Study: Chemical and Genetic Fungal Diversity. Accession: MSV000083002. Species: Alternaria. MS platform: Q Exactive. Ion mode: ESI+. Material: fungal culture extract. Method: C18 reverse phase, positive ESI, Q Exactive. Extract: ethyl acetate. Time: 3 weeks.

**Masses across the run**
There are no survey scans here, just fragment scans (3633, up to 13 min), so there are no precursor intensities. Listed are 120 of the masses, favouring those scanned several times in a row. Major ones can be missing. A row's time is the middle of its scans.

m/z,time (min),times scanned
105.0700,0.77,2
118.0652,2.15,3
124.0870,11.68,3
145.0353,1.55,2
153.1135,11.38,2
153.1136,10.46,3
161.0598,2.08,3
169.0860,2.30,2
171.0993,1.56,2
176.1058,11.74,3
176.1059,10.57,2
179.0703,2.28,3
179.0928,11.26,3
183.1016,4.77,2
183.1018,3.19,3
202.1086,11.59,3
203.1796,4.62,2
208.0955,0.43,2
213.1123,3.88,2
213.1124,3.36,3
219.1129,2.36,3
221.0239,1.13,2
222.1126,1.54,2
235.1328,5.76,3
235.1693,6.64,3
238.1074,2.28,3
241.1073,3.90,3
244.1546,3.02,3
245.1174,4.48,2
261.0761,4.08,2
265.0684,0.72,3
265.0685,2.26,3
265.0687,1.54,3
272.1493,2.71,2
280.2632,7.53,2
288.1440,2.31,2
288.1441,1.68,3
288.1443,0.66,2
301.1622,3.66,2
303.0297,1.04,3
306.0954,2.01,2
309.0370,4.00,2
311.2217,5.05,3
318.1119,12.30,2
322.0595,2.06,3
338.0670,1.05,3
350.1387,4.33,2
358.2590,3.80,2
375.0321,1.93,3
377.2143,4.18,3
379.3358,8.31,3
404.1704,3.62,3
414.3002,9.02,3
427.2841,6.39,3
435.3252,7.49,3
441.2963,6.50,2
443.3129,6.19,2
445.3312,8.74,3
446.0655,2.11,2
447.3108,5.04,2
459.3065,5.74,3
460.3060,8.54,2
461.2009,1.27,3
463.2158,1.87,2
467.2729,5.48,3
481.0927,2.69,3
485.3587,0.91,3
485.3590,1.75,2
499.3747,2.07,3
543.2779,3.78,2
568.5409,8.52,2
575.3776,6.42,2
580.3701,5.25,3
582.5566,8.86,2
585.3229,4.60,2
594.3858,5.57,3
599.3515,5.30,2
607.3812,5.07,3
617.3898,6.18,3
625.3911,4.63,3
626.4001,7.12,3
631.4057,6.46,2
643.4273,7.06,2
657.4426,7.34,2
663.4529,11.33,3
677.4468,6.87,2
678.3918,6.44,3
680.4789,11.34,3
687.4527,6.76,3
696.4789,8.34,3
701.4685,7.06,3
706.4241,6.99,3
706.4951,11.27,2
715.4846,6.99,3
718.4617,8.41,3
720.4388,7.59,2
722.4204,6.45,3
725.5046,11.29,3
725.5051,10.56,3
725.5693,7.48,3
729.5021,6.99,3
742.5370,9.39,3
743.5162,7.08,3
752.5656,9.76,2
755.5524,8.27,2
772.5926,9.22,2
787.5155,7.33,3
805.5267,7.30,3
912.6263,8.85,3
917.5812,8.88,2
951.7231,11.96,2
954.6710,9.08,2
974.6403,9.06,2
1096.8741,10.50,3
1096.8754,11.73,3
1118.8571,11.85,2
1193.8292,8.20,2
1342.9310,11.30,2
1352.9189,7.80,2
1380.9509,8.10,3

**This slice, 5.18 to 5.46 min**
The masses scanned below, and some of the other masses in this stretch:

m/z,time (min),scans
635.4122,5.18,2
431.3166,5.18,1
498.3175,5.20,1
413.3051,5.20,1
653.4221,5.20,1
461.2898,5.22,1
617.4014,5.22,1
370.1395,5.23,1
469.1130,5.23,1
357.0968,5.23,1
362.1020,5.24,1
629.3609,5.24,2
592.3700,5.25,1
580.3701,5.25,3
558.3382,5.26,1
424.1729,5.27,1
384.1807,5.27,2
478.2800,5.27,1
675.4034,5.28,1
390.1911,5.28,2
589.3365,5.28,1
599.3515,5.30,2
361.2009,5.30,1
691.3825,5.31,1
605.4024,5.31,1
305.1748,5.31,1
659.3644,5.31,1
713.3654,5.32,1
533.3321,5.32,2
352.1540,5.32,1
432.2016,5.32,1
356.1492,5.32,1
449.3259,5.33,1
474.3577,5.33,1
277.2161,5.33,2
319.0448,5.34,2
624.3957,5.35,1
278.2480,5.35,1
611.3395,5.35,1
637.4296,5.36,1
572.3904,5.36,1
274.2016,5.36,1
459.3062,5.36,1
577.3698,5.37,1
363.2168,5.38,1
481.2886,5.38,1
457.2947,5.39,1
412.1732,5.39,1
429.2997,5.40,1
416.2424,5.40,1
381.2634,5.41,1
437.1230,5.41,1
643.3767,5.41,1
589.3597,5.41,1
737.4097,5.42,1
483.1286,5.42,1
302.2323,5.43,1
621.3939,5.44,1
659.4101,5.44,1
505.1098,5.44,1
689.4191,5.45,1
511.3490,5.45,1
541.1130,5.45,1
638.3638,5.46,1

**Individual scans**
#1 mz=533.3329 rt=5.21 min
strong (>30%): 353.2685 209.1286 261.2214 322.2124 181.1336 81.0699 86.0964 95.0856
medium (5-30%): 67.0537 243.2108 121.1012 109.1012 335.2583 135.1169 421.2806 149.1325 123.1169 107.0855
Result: Mass differences fit C6H12O6 to 353.2685. By mass alone: 121.1012 C9H13+, 95.0856 C7H11+, 86.0964 C5H12N+, 81.0699 C6H9+, 67.0537 C5H7+. Ranked ion formulas (unconfirmed): C28H45N4O6+ 0.22.

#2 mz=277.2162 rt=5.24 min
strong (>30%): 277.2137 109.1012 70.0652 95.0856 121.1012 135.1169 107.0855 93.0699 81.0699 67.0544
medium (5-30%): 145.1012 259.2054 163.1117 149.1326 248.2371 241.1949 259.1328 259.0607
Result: Mass differences fit H2O to 259.2054, 2 H2O to 241.1949. By mass alone: 135.1169 C10H15+, 121.1012 C9H13+, 109.1012 C8H13+, 95.0856 C7H11+, 70.0652 C4H8N+.

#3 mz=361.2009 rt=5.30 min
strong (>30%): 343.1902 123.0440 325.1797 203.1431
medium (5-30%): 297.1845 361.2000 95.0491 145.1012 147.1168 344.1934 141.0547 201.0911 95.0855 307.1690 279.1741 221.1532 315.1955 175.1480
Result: Assigned product ions: 343.1902 C21H27O4+, 325.1797 C21H25O3+, 123.0440 C7H7O2+. The ion is C21H29O5+. Class: Prenol lipids.

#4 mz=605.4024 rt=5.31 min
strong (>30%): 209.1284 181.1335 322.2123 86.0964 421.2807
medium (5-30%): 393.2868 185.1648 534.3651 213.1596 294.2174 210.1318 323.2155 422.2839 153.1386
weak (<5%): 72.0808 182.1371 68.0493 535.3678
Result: By mass alone: 153.1386 C9H17N2+, 86.0964 C5H12N+. Ranked ion formulas (unconfirmed): C31H53N6O6+ 0.16.

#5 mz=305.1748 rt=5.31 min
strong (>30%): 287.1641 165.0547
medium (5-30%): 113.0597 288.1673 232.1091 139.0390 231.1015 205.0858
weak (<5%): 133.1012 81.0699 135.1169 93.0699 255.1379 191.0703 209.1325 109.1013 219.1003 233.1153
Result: Peaks explained: 287.1641 C18H23O3+, 165.0547 C9H9O3+. The ion is C18H25O4+.

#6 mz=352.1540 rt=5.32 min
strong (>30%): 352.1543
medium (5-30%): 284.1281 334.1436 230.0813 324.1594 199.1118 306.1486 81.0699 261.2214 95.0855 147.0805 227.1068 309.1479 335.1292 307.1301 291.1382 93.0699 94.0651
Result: The ion is C21H22NO4+.

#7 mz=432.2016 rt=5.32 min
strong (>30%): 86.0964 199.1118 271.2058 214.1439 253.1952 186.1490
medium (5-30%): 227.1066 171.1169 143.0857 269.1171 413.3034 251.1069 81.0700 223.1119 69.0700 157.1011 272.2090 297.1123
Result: By mass alone: 171.1169 C13H15+, 143.0857 C11H11+, 86.0964 C5H12N+, 81.0700 C6H9+, 69.0700 C5H9+. Ranked ion formulas (unconfirmed): C23H30NO7+ 0.80.

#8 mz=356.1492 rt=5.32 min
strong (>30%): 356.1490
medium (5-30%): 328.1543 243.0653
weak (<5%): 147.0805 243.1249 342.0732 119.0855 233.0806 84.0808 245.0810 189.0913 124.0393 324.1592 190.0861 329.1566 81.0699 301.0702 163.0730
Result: Mass differences fit CO to 328.1543. Best ion formula, uncertain: C20H22NO5+.

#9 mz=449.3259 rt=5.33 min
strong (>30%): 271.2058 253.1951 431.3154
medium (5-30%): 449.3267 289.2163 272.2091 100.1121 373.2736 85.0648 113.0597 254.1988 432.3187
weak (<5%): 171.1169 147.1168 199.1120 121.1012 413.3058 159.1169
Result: The ion is C27H45O5+. Class: Steroids and steroid derivatives.

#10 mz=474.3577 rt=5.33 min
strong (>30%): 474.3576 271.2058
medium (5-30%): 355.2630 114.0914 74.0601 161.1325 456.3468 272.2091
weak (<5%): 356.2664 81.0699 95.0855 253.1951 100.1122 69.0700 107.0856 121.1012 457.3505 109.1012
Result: The ion is C29H48NO4+.

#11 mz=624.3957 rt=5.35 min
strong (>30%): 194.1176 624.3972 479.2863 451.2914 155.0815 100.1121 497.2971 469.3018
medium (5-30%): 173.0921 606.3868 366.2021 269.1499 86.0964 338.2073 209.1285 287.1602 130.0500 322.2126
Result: Ion C31H54N5O8+, likely [M+H]+ of C31H53N5O8; structure open. Class: Peptidomimetics.

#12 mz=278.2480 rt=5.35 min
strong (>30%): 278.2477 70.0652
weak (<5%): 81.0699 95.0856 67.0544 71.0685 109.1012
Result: Ion C18H32NO+, likely [M+H]+ of C18H31NO; structure open.

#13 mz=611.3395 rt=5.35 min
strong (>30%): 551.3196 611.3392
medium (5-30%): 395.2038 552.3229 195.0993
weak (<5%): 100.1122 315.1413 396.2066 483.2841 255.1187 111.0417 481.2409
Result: Ion C30H52NaO11+, likely [M+Na]+ of C30H52O11; structure open.

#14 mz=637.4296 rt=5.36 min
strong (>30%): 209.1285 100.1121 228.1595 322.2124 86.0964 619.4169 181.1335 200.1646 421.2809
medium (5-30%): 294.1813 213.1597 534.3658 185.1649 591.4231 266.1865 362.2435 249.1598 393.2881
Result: Mass differences fit CH2O2 to 591.4231. By mass alone: 100.1121 C6H14N+, 86.0964 C5H12N+.

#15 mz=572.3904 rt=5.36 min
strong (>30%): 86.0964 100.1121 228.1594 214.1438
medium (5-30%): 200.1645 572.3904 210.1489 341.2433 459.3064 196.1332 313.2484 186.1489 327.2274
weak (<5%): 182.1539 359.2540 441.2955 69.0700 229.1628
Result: Ion C29H54N3O8+, likely [M+H]+ of C29H53N3O8; structure open. Class: Peptidomimetics.

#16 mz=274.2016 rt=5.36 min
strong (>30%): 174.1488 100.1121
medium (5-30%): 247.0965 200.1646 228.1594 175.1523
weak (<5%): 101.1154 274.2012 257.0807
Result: Assigned product ions: 174.1488 C9H20NO2+, 100.1121 C6H14N+. Ion C14H28NO4+, likely [M+H]+ of C14H27NO4; structure open. Class: Carboxylic acids and derivatives.
Chance of each structure for C14H27NO4 [M+H]+: CCOC(=O)C(CC(C)C)N(C)C(=O)OC(C)(C)C (18%); CCOC(=O)C(CC(C)CC)NC(=O)OC(C)(C)C (6%); something else (76%)

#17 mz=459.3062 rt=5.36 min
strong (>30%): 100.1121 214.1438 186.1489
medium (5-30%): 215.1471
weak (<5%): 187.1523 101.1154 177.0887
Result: By mass alone: 100.1121 C6H14N+. Ranked ion formulas (unconfirmed): C23H43N2O7+ 0.35.

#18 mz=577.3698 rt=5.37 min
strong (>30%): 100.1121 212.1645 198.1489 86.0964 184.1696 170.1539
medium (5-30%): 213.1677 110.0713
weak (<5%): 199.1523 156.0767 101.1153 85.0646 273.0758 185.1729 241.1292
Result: By mass alone: 170.1539 C10H20NO+, 110.0713 C5H8N3+, 100.1121 C6H14N+, 86.0964 C5H12N+.

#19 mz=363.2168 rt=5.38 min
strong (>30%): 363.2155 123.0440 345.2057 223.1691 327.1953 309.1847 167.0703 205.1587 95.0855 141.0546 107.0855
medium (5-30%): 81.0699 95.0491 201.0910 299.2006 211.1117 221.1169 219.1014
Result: Ion C21H31O5+, likely [M+H]+ of C21H30O5; structure open. Class: Prenol lipids.
Chance of each structure for C21H30O5 [M+H]+: Tricycloalternarene K, CC(CCCC(C)C1=CCC2(C)OC3=C(CC12)C(=O)CCC3O)C(=O)O (8%); CC(CCCC(C)C1=CCC2(C)OC3=C(CC12)C(=O)C(O)CC3)C(=O)O (4%); CC(C=O)=CCCC(C)C1=CCC(C)(O)C1CC1=C(O)CCC(O)C1=O (3%); something else (85%)

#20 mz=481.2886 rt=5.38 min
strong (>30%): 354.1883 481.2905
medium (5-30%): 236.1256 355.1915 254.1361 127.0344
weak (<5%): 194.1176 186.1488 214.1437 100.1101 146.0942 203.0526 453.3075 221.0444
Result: Ranked ion formulas (unconfirmed): C23H42N2NaO7+ 0.19.

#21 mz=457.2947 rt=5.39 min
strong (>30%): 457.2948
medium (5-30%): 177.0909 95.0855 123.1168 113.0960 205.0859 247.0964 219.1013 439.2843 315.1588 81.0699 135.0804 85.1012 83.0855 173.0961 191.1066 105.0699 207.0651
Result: Assigned product ions: 177.0909 C11H13O2+, 95.0855 C7H11+. The ion is C28H41O5+.

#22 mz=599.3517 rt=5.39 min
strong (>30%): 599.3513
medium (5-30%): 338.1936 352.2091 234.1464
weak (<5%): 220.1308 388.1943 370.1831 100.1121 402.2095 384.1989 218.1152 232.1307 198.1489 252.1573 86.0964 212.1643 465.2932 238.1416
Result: By mass alone: 100.1121 C6H14N+, 86.0964 C5H12N+.

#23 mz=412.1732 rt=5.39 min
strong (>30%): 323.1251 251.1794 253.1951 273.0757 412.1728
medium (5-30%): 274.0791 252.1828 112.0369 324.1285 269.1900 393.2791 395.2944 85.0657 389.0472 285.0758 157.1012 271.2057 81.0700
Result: Ion C21H27NNaO6+, likely [M+Na]+ of C21H27NO6; structure open.

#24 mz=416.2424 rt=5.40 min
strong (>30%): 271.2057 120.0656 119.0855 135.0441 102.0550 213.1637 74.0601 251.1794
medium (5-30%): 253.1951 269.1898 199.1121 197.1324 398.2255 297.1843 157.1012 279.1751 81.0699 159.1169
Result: The ion is C24H34NO5+.

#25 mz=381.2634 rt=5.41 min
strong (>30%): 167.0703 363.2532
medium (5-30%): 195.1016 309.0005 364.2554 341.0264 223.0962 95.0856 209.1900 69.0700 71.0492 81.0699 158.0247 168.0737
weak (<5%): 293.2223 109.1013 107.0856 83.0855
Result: Best ion formula, uncertain: C22H37O5+. Another ion of the same compound would help confirm this.

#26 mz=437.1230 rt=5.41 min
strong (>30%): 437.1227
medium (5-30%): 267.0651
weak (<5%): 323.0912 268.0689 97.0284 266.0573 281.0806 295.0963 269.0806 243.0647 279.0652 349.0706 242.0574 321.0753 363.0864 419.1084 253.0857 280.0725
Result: Assigned ions: 323.0912 C19H15O5+, 295.0963 C18H15O4+, 281.0806 C17H13O4+, 269.0806 C16H13O4+, 267.0651 C16H11O4+, 97.0284 C5H5O2+. The ion is C24H21O8+.

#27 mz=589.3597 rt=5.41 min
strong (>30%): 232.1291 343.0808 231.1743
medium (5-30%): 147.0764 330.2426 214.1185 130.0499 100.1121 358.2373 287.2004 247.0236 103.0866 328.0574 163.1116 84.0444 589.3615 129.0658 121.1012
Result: Elutes with scan 13, and the two masses fit one molecule, C30H52O11, as [M+Na]+ there and [M+H]+ here. Going by this scan only: By mass alone: 163.1116 C11H15O+, 147.0764 C5H11N2O3+, 130.0499 C5H8NO3+, 103.0866 C4H11N2O+, 100.1121 C6H14N+. Ranked ion formulas (unconfirmed): C31H49N4O7+ 0.39.

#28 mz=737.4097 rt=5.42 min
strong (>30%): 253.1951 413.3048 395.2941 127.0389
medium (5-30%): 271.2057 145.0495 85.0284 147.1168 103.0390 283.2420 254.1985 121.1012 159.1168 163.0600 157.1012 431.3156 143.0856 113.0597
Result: Fragment formulas: 413.3048 C27H41O3+, 395.2941 C27H39O2+, 253.1951 C19H25+. The ion is C39H61O13+. Class: Steroids and steroid derivatives.

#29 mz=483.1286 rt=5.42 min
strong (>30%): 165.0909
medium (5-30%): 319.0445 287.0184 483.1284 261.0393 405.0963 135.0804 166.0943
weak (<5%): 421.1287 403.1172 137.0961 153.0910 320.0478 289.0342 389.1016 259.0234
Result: Assigned ions: 319.0445 C15H11O8+, 165.0909 C10H13O2+. Precursor ion composition C25H23O10+; no structure assigned.

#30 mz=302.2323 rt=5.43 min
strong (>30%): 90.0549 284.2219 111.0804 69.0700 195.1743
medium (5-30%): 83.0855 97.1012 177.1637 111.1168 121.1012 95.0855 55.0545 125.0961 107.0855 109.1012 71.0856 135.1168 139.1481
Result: Level 3: related to the [M+H]+ ion of 3-hydroxydecanoyl alanine, CCCCCCCC(O)CC(=O)NC(C)C(=O)O, with +C3H6 (+42.0470 Da). Formula C16H31NO4, [M+H]+. The formula is firmer than the structure.

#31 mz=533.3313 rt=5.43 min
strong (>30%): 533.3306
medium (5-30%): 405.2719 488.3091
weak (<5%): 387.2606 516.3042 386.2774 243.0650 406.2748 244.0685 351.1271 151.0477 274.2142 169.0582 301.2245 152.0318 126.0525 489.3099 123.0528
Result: Ion C26H46N4NaO6+, likely [M+Na]+ of C26H46N4O6; structure open.

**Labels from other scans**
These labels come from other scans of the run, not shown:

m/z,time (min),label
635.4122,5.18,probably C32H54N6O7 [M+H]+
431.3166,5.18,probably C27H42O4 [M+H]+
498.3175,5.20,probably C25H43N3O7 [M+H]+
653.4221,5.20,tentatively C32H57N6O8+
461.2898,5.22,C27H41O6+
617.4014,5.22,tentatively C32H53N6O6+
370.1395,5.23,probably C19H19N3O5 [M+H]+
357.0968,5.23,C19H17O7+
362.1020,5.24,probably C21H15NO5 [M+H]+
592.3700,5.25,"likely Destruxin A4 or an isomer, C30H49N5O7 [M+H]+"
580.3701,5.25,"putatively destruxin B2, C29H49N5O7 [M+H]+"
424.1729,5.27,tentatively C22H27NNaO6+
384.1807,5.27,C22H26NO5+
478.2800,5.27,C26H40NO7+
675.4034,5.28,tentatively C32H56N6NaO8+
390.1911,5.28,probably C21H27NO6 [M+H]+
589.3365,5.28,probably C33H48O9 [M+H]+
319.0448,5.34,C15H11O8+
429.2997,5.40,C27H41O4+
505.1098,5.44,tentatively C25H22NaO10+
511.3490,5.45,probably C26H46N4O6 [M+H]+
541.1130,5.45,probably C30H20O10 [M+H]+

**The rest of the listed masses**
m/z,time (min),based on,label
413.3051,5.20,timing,probably [M+H-H2O]+ of the molecule that gives 431.3166 (C27H42O4)
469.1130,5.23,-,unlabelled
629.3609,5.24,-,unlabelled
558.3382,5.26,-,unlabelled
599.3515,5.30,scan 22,unlabelled
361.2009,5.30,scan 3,C21H29O5+
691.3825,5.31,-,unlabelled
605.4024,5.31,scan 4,unlabelled
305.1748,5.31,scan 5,C18H25O4+
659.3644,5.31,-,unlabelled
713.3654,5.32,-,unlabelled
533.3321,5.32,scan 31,probably C26H46N4O6 [M+Na]+
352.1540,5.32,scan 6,C21H22NO4+
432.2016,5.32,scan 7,unlabelled
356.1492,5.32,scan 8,tentatively C20H22NO5+
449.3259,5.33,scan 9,C27H45O5+
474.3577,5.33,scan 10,C29H48NO4+
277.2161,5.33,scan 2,unlabelled
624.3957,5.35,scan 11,probably C31H53N5O8 [M+H]+
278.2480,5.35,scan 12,probably C18H31NO [M+H]+
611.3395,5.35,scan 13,probably C30H52O11 [M+Na]+
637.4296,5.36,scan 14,unlabelled
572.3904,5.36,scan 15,probably C29H53N3O8 [M+H]+
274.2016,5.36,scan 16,probably C14H27NO4 [M+H]+
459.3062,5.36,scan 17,unlabelled
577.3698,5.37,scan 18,unlabelled
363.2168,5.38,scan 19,probably C21H30O5 [M+H]+
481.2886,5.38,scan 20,unlabelled
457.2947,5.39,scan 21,C28H41O5+
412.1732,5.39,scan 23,probably C21H27NO6 [M+Na]+
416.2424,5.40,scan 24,C24H34NO5+
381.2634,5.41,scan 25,tentatively C22H37O5+
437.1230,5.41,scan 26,C24H21O8+
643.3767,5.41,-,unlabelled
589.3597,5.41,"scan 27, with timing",probably [M+H]+ of the molecule that gives 611.3395 (C30H52O11)
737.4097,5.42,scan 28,C39H61O13+
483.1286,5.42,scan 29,C25H23O10+
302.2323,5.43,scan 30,probably C16H31NO4 [M+H]+
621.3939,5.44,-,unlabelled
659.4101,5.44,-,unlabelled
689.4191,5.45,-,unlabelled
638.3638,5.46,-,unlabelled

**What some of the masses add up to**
- At 5.18 min, 2 masses probably come from one molecule, C27H42O4: 431.3166 [M+H]+ and 413.3051 [M+H-H2O]+.
- At 5.35 min, 2 masses probably come from one molecule, C30H52O11: 611.3395 [M+Na]+ and 589.3597 [M+H]+.